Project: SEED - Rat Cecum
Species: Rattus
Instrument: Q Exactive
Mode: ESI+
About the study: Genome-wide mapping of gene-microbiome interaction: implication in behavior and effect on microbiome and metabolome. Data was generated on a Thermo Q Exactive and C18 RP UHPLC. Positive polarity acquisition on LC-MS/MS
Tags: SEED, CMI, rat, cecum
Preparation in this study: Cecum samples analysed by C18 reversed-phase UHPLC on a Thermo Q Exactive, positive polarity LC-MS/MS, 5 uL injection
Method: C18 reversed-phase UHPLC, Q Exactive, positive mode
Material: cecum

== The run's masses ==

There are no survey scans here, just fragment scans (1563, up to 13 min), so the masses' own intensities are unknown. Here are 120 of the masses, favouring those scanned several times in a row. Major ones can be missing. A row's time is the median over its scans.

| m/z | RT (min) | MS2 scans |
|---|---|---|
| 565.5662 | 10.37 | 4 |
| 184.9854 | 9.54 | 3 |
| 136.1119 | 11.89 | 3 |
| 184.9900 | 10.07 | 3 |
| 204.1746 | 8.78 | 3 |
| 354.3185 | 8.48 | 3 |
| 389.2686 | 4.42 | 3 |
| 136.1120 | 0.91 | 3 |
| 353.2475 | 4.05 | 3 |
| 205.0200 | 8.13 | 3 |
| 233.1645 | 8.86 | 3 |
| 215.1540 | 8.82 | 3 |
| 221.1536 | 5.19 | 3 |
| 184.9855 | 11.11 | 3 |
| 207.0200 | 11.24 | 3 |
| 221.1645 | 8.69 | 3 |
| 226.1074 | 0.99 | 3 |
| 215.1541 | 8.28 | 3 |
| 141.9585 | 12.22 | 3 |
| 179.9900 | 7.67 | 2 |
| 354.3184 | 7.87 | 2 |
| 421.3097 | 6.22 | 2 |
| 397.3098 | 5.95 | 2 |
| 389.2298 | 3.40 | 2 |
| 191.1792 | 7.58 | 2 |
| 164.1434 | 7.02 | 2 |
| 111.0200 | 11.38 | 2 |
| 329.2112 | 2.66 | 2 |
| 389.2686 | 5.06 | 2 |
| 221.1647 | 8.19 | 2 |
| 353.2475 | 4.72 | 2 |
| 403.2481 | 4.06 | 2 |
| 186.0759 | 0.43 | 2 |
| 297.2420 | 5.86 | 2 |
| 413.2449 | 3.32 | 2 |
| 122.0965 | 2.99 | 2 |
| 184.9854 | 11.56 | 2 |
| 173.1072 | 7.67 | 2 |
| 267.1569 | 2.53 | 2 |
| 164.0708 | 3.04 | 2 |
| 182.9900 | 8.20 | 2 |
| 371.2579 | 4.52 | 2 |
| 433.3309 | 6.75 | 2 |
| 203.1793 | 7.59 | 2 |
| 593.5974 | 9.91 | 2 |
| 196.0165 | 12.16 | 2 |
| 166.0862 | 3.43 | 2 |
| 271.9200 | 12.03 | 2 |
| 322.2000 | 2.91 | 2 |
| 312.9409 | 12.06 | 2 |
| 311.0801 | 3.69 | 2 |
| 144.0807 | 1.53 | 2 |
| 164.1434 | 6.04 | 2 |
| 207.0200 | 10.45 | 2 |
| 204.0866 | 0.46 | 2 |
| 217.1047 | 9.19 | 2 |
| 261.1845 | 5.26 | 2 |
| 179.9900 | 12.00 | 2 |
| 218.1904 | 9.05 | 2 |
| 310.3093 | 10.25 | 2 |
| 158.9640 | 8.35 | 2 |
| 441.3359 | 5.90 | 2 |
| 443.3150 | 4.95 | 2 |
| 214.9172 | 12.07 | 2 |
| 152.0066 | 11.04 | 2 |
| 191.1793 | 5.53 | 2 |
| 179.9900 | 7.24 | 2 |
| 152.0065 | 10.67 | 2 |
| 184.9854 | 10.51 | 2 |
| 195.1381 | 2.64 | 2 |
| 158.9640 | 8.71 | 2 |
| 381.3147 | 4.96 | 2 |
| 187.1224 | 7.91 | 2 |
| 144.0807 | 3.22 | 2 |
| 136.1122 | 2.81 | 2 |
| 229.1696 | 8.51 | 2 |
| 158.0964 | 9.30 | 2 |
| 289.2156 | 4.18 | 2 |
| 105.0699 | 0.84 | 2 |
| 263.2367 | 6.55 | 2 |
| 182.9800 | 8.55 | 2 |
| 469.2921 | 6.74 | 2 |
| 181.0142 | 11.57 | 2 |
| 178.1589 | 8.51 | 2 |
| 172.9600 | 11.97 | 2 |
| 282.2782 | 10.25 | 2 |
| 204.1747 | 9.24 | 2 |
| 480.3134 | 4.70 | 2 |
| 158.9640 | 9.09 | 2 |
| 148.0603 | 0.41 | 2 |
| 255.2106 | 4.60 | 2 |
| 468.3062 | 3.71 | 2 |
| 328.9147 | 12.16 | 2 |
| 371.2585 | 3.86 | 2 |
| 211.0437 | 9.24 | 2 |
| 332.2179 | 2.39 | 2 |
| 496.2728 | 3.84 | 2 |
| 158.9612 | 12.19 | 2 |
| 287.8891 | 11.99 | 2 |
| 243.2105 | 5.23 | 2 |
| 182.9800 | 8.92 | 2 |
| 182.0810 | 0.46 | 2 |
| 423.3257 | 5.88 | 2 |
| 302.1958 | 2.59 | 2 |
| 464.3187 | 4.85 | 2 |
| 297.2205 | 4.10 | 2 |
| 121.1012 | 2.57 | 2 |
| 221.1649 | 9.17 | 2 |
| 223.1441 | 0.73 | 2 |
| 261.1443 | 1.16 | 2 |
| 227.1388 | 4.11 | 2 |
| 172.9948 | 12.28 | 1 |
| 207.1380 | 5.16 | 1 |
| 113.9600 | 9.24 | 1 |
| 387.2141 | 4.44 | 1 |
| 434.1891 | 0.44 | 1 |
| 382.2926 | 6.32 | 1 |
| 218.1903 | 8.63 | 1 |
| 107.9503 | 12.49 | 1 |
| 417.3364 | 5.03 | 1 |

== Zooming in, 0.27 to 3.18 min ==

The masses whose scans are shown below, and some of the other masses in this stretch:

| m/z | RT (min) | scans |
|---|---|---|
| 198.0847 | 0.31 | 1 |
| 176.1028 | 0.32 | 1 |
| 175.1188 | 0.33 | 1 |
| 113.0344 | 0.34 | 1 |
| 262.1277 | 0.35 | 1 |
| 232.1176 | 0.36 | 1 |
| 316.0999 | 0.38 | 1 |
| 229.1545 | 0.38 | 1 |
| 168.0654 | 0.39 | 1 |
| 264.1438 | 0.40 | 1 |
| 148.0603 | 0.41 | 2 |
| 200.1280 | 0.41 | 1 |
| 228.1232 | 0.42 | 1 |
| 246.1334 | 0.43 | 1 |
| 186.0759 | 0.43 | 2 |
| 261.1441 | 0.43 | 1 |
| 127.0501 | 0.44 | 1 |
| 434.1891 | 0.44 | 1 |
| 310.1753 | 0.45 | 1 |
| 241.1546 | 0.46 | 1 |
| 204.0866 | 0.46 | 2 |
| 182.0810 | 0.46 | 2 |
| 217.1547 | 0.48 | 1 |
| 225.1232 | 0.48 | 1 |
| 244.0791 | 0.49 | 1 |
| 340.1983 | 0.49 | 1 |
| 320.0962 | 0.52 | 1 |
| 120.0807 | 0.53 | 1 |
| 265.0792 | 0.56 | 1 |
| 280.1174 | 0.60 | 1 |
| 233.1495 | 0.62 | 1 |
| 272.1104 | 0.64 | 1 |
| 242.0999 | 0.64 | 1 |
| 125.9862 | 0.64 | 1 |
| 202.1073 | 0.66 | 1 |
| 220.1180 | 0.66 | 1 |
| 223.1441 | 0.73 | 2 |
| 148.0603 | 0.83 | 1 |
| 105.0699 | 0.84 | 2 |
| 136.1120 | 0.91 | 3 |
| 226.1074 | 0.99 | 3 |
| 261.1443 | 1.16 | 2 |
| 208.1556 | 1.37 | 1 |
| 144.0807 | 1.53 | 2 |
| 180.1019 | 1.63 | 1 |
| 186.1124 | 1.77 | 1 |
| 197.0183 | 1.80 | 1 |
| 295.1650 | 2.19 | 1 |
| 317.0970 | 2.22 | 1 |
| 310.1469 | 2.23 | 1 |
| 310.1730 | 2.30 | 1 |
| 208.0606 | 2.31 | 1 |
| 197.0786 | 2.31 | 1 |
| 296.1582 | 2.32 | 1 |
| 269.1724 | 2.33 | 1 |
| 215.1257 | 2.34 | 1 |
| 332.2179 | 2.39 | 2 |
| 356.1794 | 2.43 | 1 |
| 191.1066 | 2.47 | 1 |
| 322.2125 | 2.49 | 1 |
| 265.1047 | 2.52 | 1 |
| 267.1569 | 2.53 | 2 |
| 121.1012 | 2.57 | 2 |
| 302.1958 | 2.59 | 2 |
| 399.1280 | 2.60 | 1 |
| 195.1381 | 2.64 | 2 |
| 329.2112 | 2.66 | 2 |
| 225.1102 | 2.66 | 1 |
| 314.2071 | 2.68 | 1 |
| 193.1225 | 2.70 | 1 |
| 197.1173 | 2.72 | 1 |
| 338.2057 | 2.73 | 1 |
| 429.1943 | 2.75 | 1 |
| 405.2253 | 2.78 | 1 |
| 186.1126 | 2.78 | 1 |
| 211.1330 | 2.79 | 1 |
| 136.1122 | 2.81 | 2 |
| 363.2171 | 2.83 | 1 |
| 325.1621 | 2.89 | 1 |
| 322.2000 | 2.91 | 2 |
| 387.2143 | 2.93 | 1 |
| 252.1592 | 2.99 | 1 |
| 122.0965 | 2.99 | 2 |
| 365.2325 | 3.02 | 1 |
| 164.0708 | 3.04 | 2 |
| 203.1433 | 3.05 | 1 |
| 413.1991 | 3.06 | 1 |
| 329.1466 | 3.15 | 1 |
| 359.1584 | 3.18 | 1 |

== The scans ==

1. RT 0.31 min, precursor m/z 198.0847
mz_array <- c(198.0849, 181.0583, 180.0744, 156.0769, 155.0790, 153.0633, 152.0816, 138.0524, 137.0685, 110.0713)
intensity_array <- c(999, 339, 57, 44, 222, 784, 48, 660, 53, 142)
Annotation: Level 2: Citrulline | C6H13N3O3 | [M+Na]+ | NC(=O)NCCCC(N)C(=O)O.
Fragment ions:
  198.0849 C6H13N3NaO3+ (precursor)
  181.0583 C6H10N2NaO3+
  180.0744 C6H11N3NaO2+
  155.0790 C5H12N2NaO2+
  153.0633 C5H10N2NaO2+
  138.0524 C5H9NNaO2+
  137.0685 C5H10N2NaO+

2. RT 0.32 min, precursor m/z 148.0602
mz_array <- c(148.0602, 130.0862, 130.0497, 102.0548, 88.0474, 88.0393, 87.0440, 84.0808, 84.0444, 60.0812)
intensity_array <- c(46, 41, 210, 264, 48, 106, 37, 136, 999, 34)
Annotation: Formula C5H9NO4, ion [M+H]+. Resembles glutamic acid (NC(CCC(=O)O)C(=O)O) but not peak for peak; possibly an isomer.
Fragment ions:
  148.0602 C5H10NO4+ (precursor)
  130.0497 C5H8NO3+
  102.0548 C4H8NO2+
  84.0444 C4H6NO+

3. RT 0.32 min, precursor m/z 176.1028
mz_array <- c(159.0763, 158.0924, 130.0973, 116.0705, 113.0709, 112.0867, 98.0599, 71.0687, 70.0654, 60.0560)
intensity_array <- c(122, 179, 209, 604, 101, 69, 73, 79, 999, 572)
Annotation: Comes out with scan 1, and the two masses fit one molecule, C6H13N3O3, as [M+Na]+ there and [M+H]+ here. The ion is then C6H14N3O3+.
Fragment ions:
  159.0763 C6H11N2O3+
  158.0924 C6H12N3O2+
  130.0973 C5H12N3O+
  116.0705 C5H10NO2+
  113.0709 C5H9N2O+
  112.0867 C5H10N3+
  98.0599 C5H8NO+
  70.0654 C4H8N+

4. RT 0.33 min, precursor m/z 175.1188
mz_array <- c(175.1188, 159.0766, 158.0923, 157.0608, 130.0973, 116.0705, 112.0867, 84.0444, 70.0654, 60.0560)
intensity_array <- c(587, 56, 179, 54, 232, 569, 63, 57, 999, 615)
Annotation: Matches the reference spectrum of Arginine. Formula C6H14N4O2, ion [M+H]+, structure C(N)(CCCNC(=N)N)C(=O)O.
Fragment ions:
  175.1188 C6H15N4O2+ (precursor)
  158.0923 C6H12N3O2+
  130.0973 C5H12N3O+
  116.0705 C5H10NO2+
  112.0867 C5H10N3+
  70.0654 C4H8N+

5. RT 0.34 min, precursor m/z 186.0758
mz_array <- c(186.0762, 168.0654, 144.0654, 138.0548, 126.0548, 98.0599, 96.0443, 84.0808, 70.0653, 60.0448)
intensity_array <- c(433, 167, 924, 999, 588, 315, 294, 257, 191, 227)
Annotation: Ion formula C8H12NO4+; adduct and structure open.
Fragment ions:
  186.0762 C8H12NO4+ (precursor)
  168.0654 C8H10NO3+
  144.0654 C6H10NO3+
  138.0548 C7H8NO2+
  126.0548 C6H8NO2+
  98.0599 C5H8NO+
  96.0443 C5H6NO+
  84.0808 C5H10N+
  70.0653 C4H8N+
  60.0448 C2H6NO+
Possible structures (probability):
  N-acetylglucosamine, CC(=O)NC1C(O)OC(CO)C(O)C1O as [M+H-2H2O]+ 0.28
  CC(=O)NC1=CC(O)C(CO)OC1O as [M+H-H2O]+ 0.07
  CC(=O)NC1C2OCC(O2)C(O)C1O as [M+H-H2O]+ 0.06
  N-Acetyl-D-Mannosamine, CC(=O)NC(C=O)C(O)C(O)C(O)CO as [M+H-2H2O]+ 0.05
  CC(=O)NC1C(O)OC2COC1C2O as [M+H-H2O]+ 0.03
  not listed 0.51

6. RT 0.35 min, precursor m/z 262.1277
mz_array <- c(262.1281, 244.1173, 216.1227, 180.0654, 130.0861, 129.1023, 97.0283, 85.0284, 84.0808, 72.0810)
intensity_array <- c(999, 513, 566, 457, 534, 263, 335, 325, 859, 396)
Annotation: Ion formula C11H20NO6+; adduct and structure open.
Fragment ions:
  262.1281 C11H20NO6+ (precursor)
  244.1173 C11H18NO5+
  216.1227 C10H18NO4+
  180.0654 C9H10NO3+
  130.0861 C6H12NO2+
  97.0283 C5H5O2+
  85.0284 C4H5O2+
  84.0808 C5H10N+
  72.0810 C4H10N+

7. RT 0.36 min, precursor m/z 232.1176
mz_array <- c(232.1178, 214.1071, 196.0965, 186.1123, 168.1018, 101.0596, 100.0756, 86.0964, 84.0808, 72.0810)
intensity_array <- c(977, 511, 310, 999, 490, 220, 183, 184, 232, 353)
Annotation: Ion formula C10H18NO5+; adduct and structure open. Class: Carboxylic acids and derivatives.
Fragment ions:
  232.1178 C10H18NO5+ (precursor)
  214.1071 C10H16NO4+
  196.0965 C10H14NO3+
  186.1123 C9H16NO3+
  168.1018 C9H14NO2+
  101.0596 C5H9O2+
  100.0756 C5H10NO+
  86.0964 C5H12N+
  84.0808 C5H10N+
  72.0810 C4H10N+

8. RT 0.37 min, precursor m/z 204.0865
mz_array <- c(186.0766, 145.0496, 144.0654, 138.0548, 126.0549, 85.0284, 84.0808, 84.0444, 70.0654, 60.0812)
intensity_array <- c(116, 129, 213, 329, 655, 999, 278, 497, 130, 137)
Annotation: Ion formula C8H14NO5+; adduct and structure open.
Fragment ions:
  186.0766 C8H12NO4+
  145.0496 C6H9O4+
  144.0654 C6H10NO3+
  138.0548 C7H8NO2+
  126.0549 C6H8NO2+
  85.0284 C4H5O2+
  84.0808 C5H10N+
  84.0444 C4H6NO+
  70.0654 C4H8N+
  60.0812 C3H10N+

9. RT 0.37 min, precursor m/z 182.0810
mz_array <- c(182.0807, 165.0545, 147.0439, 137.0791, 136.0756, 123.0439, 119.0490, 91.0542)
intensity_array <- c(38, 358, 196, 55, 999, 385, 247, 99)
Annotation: C9H11NO3, seen as [M+H]+. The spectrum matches Tyrosine, NC(Cc1ccc(O)cc1)C(=O)O (MSI level 2). Belongs to Organic acids and derivatives > Carboxylic acids and derivatives.
Fragment ions:
  182.0807 C9H12NO3+ (precursor)
  165.0545 C9H9O3+
  147.0439 C9H7O2+
  136.0756 C8H10NO+
  123.0439 C7H7O2+
  119.0490 C8H7O+
  91.0542 C7H7+

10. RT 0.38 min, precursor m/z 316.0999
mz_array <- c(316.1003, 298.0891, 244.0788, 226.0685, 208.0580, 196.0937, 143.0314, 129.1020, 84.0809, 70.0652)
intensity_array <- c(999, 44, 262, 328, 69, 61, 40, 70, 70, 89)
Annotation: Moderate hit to N-Acetylmuramic Acid, CC(=O)NC1C(O)OC(CO)C(O)C1OC(C)C(=O)O; C11H19NO8 as [M+Na]+. The formula is firmer than the structure. Compound class: Organic oxygen compounds > Organooxygen compounds.
Fragment ions:
  316.1003 C11H19NNaO8+ (precursor)
  298.0891 C11H17NNaO7+
  244.0788 C8H15NNaO6+
  226.0685 C8H13NNaO5+
  208.0580 C8H11NNaO4+
  143.0314 C4H8NaO4+

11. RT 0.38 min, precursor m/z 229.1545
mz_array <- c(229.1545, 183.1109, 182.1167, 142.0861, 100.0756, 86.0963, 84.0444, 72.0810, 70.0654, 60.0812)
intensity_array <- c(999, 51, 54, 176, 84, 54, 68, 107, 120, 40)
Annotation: Ion formula C11H21N2O3+; adduct and structure open.
Fragment ions:
  229.1545 C11H21N2O3+ (precursor)
  182.1167 C10H16NO2+
  142.0861 C7H12NO2+
  100.0756 C5H10NO+
  86.0963 C5H12N+
  84.0444 C4H6NO+
  72.0810 C4H10N+
  70.0654 C4H8N+
  60.0812 C3H10N+

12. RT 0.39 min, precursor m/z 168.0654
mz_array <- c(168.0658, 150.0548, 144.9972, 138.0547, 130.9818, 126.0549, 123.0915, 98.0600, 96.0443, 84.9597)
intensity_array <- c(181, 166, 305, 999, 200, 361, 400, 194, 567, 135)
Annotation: Ion formula C8H10NO3+; adduct and structure open.
Fragment ions:
  168.0658 C8H10NO3+ (precursor)
  150.0548 C8H8NO2+
  138.0547 C7H8NO2+
  126.0549 C6H8NO2+
  98.0600 C5H8NO+
  96.0443 C5H6NO+

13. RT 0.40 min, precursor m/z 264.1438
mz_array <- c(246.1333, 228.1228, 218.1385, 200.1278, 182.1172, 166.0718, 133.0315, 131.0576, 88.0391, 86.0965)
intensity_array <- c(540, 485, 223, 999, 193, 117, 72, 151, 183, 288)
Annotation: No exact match. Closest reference: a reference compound, CC(C)(C)C(N)C(=O)OCC(=O)C(O)C(O)C(O)CO ([M+H]+ 294.1547), shifted by -30.0106 (-CH2O). (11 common, 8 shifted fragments) So [M+H]+ of C11H21NO6. The scaffold is a hypothesis.
Fragment ions:
  246.1333 C11H20NO5+
  228.1228 C11H18NO4+
  218.1385 C10H20NO4+
  200.1278 C10H18NO3+
  182.1172 C10H16NO2+
  86.0965 C5H12N+

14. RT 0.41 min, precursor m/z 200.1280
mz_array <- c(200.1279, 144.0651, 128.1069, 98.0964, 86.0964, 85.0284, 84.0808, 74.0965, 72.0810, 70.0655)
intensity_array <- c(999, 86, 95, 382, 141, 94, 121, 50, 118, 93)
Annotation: Ion formula C10H18NO3+; adduct and structure open.
Fragment ions:
  200.1279 C10H18NO3+ (precursor)
  144.0651 C6H10NO3+
  128.1069 C7H14NO+
  98.0964 C6H12N+
  86.0964 C5H12N+
  85.0284 C4H5O2+
  84.0808 C5H10N+
  74.0965 C4H12N+
  72.0810 C4H10N+
  70.0655 C4H8N+

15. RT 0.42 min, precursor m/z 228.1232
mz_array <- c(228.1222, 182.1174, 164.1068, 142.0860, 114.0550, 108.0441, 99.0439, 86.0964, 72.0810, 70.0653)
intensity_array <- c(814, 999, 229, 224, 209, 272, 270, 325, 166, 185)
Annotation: Elutes with scan 13, and together they fit one molecule, C11H21NO6, as [M+H]+ there and [M+H-2H2O]+ here. So this ion is probably C11H18NO4+.
Fragment ions:
  228.1222 C11H18NO4+ (precursor)
  182.1174 C10H16NO2+
  164.1068 C10H14NO+
  142.0860 C7H12NO2+
  114.0550 C5H8NO2+
  108.0441 C6H6NO+
  99.0439 C5H7O2+
  86.0964 C5H12N+
  72.0810 C4H10N+
  70.0653 C4H8N+

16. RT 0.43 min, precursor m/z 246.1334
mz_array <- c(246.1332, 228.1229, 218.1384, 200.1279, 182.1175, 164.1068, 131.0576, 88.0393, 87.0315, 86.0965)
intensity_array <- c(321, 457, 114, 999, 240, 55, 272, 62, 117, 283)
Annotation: Comes out with scan 13, and together they fit one molecule, C11H21NO6, as [M+H]+ there and [M+H-H2O]+ here. That would make the ion C11H20NO5+.
Fragment ions:
  246.1332 C11H20NO5+ (precursor)
  228.1229 C11H18NO4+
  218.1384 C10H20NO4+
  200.1279 C10H18NO3+
  182.1175 C10H16NO2+
  164.1068 C10H14NO+
  88.0393 C3H6NO2+
  86.0965 C5H12N+

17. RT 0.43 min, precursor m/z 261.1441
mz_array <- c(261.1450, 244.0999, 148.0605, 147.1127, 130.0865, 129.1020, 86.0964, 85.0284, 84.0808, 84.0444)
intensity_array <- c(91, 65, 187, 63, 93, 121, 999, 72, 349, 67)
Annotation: Tentative: Leu-Glu (C11H20N2O5, [M+H]+), CC(C)CC(N)C(=O)NC(CCC(=O)O)C(=O)O, or a close isomer.
Fragment ions:
  261.1450 C11H21N2O5+ (precursor)
  148.0605 C5H10NO4+
  147.1127 C6H15N2O2+
  130.0865 C6H12NO2+
  129.1020 C6H13N2O+
  86.0964 C5H12N+
  85.0284 C4H5O2+
  84.0808 C5H10N+
  84.0444 C4H6NO+

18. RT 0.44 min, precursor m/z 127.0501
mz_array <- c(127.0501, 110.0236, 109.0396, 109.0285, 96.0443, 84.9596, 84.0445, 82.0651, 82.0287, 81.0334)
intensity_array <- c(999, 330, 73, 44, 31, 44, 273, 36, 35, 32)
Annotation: [M+H]+ of C5H6N2O2. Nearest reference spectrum Thymine, Cc1cnc(O)nc1O; the fit is partial, so an isomer is as likely. Belongs to Organoheterocyclic compounds > Diazines.
Fragment ions:
  127.0501 C5H7N2O2+ (precursor)
  110.0236 C5H4NO2+
  109.0396 C5H5N2O+
  84.0445 C4H6NO+
  82.0287 C4H4NO+

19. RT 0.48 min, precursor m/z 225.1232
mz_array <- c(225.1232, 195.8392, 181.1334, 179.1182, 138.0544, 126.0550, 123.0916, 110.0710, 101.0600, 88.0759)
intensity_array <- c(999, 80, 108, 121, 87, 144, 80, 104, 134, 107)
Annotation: Ion formula C11H17N2O3+; adduct and structure open.
Fragment ions:
  225.1232 C11H17N2O3+ (precursor)
  181.1334 C10H17N2O+
  179.1182 C10H15N2O+
  138.0544 C7H8NO2+
  126.0550 C6H8NO2+
  123.0916 C7H11N2+
  101.0600 C5H9O2+
  88.0759 C4H10NO+

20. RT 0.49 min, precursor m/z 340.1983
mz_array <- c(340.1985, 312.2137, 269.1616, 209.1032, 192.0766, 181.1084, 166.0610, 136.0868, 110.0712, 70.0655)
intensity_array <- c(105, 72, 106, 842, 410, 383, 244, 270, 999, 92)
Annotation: Likely formula C15H25N5O4 ([M+H]+, ion C15H26N5O4+). Class: Polypeptides.
Fragment ions:
  340.1985 C15H26N5O4+ (precursor)
  269.1616 C12H21N4O3+
  209.1032 C9H13N4O2+
  192.0766 C9H10N3O2+
  181.1084 C8H13N4O+
  166.0610 C7H8N3O2+
  136.0868 C7H10N3+
  110.0712 C5H8N3+
  70.0655 C4H8N+
Possible structures for C15H25N5O4 [M+H]+ (probability):
  CCC(C)C(NC(=O)C(Cc1cnc[nH]1)NC(=O)C(C)N)C(=O)O 0.14
  CC(C)CC(NC(=O)C(Cc1cnc[nH]1)NC(=O)C(C)N)C(=O)O 0.13
  not listed 0.73

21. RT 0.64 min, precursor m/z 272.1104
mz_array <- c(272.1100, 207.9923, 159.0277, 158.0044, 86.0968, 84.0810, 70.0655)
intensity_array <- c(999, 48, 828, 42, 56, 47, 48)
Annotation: Ion formula probably C10H19NNaO6+. This ion alone may not settle the call.

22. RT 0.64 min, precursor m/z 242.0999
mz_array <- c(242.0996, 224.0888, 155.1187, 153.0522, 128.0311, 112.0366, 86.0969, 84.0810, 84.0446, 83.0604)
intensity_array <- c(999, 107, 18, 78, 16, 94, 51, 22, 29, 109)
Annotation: Likely pantothenic acid, CC(C)(CO)C(O)C(=O)NCCC(=O)O (C9H17NO5, [M+Na]+). Class: Organooxygen compounds.
Fragment ions:
  242.0996 C9H17NNaO5+ (precursor)
  224.0888 C9H15NNaO4+
  153.0522 C6H10NaO3+
  128.0311 C3H7NNaO3+
  112.0366 C3H7NNaO2+
  86.0969 C5H12N+
  84.0810 C5H10N+
  84.0446 C4H6NO+
Possible structures for C9H17NO5 [M+Na]+ (probability):
  pantothenic acid, CC(C)(CO)C(O)C(=O)NCCC(=O)O 0.87
  not listed 0.13

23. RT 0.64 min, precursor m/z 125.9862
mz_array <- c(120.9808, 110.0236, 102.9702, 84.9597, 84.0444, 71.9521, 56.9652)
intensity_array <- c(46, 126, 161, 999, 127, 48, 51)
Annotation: Reads as calcium adduct ion (CaC3H4NO2+).

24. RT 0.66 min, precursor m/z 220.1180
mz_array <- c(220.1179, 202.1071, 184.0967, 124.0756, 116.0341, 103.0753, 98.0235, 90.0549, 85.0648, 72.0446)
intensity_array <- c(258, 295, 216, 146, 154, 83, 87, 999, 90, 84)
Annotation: Appears at about the same time as scan 22, and together they fit one molecule, C9H17NO5, as [M+Na]+ there and [M+H]+ here. Putatively pantothenic acid (C9H17NO5, [M+H]+): CC(C)(CO)C(O)C(=O)NCCC(=O)O. (Organic oxygen compounds > Organooxygen compounds).
Fragment ions:
  220.1179 C9H18NO5+ (precursor)
  202.1071 C9H16NO4+
  184.0967 C9H14NO3+
  124.0756 C7H10NO+
  116.0341 C4H6NO3+
  103.0753 C5H11O2+
  98.0235 C4H4NO2+
  90.0549 C3H8NO2+
  85.0648 C5H9O+
  72.0446 C3H6NO+

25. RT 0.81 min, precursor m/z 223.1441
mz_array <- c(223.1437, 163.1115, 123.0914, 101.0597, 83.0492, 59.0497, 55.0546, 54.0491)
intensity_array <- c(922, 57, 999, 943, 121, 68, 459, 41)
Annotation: Ion formula probably C12H19N2O2+.
Fragment ions:
  223.1437 C12H19N2O2+ (precursor)
  163.1115 C11H15O+
  123.0914 C7H11N2+
  101.0597 C5H9O2+
  83.0492 C5H7O+
  59.0497 C3H7O+
  55.0546 C4H7+

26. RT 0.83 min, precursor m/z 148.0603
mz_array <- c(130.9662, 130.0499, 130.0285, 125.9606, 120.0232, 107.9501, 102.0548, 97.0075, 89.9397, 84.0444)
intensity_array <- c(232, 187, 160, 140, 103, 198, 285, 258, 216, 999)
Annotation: [M+H]+ of C5H9NO4; best candidate, uncertain: glutamic acid, NC(CCC(=O)O)C(=O)O.
Fragment ions:
  130.0499 C5H8NO3+
  102.0548 C4H8NO2+
  84.0444 C4H6NO+
Possible structures for C5H9NO4 [M+H]+ (probability):
  glutamic acid, NC(CCC(=O)O)C(=O)O 0.61
  not listed 0.39

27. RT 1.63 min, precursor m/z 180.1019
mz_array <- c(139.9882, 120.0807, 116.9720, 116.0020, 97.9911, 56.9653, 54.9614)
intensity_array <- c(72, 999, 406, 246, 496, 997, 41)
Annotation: Likely formula C10H13NO2 ([M+H]+, ion C10H14NO2+). Some main peaks are unassigned, so the spectrum may be mixed.

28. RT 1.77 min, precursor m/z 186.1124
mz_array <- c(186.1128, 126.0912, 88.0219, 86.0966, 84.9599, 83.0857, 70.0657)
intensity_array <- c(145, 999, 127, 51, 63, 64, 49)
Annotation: Likely formula C9H15NO3 ([M+H]+, ion C9H16NO3+).
Fragment ions:
  186.1128 C9H16NO3+ (precursor)
  126.0912 C7H12NO+
  86.0966 C5H12N+
  83.0857 C6H11+
  70.0657 C4H8N+

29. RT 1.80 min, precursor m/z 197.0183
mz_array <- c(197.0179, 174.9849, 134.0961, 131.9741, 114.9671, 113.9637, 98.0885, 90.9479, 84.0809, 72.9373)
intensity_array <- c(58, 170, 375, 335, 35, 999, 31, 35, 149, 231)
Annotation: Likely inorganic or metal-containing ion.

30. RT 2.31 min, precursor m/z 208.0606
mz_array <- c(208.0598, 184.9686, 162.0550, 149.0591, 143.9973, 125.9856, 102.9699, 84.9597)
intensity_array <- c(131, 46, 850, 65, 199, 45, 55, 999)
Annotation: Likely formula C10H9NO4 ([M+H]+, ion C10H10NO4+). Some main peaks are unassigned, so the spectrum may be mixed.

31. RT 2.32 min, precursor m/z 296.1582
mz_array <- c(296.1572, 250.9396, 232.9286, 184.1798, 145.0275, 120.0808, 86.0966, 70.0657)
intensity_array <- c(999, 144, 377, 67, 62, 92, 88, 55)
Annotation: Fragments with one fitting formula: 86.0966 C5H12N+, 70.0657 C4H8N+. No formula scored well. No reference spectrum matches.

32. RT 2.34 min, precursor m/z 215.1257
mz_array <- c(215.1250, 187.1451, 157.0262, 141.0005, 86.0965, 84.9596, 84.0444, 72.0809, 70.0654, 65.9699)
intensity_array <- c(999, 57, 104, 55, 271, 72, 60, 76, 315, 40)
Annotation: Fragments with one fitting formula: 86.0965 C5H12N+, 72.0809 C4H10N+, 70.0654 C4H8N+. No formula scored well. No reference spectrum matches.

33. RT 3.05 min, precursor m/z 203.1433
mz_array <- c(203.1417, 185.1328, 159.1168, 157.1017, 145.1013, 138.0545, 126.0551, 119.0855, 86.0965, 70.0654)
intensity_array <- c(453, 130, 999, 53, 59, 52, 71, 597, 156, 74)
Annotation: Losses from the precursor: H2O to 185.1328. Fragments with one fitting formula: 159.1168 C12H15+, 157.1017 C12H13+, 145.1013 C11H13+, 119.0855 C9H11+. No formula scored well. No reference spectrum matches.

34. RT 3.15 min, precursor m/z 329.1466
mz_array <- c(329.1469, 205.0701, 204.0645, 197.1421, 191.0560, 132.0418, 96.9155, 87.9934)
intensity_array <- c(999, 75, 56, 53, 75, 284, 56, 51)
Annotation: Likely formula C16H22N2O4 ([M+Na]+, ion C16H22N2NaO4+). Class: Carboxylic acids and derivatives.
Fragment ions:
  329.1469 C16H22N2NaO4+ (precursor)
  205.0701 C9H12NNaO3+•
  204.0645 C11H10NO3+
  191.0560 C8H10NNaO3+•
  132.0418 C6H7NNaO+

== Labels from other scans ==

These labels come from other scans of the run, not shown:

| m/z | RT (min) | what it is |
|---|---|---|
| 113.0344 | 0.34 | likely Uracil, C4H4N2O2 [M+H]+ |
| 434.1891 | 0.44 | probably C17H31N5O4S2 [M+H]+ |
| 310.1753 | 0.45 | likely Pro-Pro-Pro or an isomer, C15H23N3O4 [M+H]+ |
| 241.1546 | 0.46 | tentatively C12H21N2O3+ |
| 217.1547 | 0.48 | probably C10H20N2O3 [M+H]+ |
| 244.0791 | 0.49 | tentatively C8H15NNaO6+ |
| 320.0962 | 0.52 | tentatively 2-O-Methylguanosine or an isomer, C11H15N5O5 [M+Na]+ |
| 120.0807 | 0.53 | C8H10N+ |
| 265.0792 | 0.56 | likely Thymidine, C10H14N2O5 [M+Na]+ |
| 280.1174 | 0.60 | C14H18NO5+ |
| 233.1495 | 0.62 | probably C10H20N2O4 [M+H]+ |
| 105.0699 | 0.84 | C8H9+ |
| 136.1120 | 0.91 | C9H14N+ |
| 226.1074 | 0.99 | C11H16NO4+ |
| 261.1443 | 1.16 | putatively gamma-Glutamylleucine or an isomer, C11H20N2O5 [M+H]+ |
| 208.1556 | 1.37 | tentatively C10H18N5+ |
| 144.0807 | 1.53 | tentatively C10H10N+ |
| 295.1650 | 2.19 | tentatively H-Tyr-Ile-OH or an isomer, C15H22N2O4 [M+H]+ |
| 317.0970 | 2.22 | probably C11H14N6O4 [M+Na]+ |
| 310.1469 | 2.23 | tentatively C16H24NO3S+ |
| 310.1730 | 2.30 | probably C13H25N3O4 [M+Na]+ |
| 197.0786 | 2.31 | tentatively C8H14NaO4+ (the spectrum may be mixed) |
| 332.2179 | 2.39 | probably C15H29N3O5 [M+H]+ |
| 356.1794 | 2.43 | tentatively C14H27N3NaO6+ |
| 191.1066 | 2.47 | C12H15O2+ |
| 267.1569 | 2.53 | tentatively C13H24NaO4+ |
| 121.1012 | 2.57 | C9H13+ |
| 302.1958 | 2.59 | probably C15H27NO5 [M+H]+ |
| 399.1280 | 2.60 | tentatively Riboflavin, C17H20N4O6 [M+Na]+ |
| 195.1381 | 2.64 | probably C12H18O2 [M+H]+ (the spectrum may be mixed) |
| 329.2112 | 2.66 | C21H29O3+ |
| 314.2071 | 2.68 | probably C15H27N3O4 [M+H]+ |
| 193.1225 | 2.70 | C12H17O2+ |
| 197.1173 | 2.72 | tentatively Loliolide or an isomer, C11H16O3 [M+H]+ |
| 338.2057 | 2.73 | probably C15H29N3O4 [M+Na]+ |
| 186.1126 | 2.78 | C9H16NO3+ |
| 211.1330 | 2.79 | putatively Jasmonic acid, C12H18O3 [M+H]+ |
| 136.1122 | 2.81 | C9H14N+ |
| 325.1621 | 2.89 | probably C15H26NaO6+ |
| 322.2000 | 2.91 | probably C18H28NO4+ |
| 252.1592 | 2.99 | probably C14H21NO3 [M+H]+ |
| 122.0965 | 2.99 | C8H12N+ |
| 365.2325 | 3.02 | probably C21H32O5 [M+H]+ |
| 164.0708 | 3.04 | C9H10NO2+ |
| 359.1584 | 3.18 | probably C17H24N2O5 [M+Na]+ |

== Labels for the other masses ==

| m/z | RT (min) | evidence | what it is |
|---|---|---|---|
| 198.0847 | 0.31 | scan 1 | putatively Citrulline, C6H13N3O3 [M+Na]+ |
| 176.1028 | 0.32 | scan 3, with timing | probably [M+H]+ of the molecule that gives 198.0847 (putatively Citrulline) |
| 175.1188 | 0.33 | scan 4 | putatively Arginine, C6H14N4O2 [M+H]+ |
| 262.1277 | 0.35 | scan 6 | C11H20NO6+ |
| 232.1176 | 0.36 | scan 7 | C10H18NO5+ |
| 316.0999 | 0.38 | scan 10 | tentatively N-Acetylmuramic Acid or an isomer, C11H19NO8 [M+Na]+ |
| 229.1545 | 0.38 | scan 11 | C11H21N2O3+ |
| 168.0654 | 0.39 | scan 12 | C8H10NO3+ |
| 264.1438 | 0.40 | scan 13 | probably C11H21NO6 [M+H]+ |
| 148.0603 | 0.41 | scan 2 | tentatively glutamic acid or an isomer, C5H9NO4 [M+H]+ |
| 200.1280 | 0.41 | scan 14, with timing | probably [M+H-NH3]+ of the molecule that gives 217.1547 (C10H20N2O3) |
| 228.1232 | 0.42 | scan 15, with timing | probably [M+H-2H2O]+ of the molecule that gives 264.1438 (C11H21NO6) |
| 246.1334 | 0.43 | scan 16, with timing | probably [M+H-H2O]+ of the molecule that gives 264.1438 (C11H21NO6) |
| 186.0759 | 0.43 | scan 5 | C8H12NO4+ |
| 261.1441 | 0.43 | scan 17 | tentatively Leu-Glu or an isomer, C11H20N2O5 [M+H]+ |
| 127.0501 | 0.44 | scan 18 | tentatively Thymine or an isomer, C5H6N2O2 [M+H]+ |
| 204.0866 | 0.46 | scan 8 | C8H14NO5+ |
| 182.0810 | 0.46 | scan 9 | putatively Tyrosine, C9H11NO3 [M+H]+ |
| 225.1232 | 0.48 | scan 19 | C11H17N2O3+ |
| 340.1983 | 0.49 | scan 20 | probably C15H25N5O4 [M+H]+ |
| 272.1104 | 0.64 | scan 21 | tentatively C10H19NNaO6+ |
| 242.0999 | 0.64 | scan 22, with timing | probably [M+Na]+ of the molecule that gives 220.1180 (putatively pantothenic acid) |
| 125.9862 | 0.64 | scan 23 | probably a calcium adduct ion |
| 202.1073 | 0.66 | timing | probably [M+H-H2O]+ of the molecule that gives 220.1180 (putatively pantothenic acid) |
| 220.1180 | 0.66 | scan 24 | putatively pantothenic acid, C9H17NO5 [M+H]+ |
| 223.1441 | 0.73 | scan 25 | tentatively C12H19N2O2+ |
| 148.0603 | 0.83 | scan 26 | tentatively glutamic acid, C5H9NO4 [M+H]+ |
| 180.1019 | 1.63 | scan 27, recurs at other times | probably C10H13NO2 [M+H]+ (the spectrum may be mixed) (perhaps background, or a peak's tail) |
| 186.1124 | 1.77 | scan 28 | probably C9H15NO3 [M+H]+ |
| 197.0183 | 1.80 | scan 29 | probably an inorganic or metal-containing ion |
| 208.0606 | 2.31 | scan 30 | probably C10H9NO4 [M+H]+ (the spectrum may be mixed) |
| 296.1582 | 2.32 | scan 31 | unassigned |
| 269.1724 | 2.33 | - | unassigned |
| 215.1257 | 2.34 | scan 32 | unassigned |
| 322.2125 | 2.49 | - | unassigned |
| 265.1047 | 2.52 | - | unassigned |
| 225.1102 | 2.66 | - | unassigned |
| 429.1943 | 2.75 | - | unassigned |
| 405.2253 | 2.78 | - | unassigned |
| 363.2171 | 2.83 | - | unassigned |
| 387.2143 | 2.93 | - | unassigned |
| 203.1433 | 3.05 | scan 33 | unassigned |
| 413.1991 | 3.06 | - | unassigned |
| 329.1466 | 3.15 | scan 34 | probably C16H22N2O4 [M+Na]+ |

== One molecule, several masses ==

- At 0.31 min, 2 masses probably come from one molecule, putatively Citrulline (C6H13N3O3): 198.0847 [M+Na]+ and 176.1028 [M+H]+.
- At 0.40 min, 3 masses probably come from one molecule, C11H21NO6: 264.1438 [M+H]+, 246.1334 [M+H-H2O]+ and 228.1232 [M+H-2H2O]+.
- At 0.48 min, 2 masses probably come from one molecule, C10H20N2O3: 217.1547 [M+H]+ and 200.1280 [M+H-NH3]+.
- At 0.66 min, 3 masses probably come from one molecule, putatively pantothenic acid (C9H17NO5): 220.1180 [M+H]+, 242.0999 [M+Na]+ and 202.1073 [M+H-H2O]+.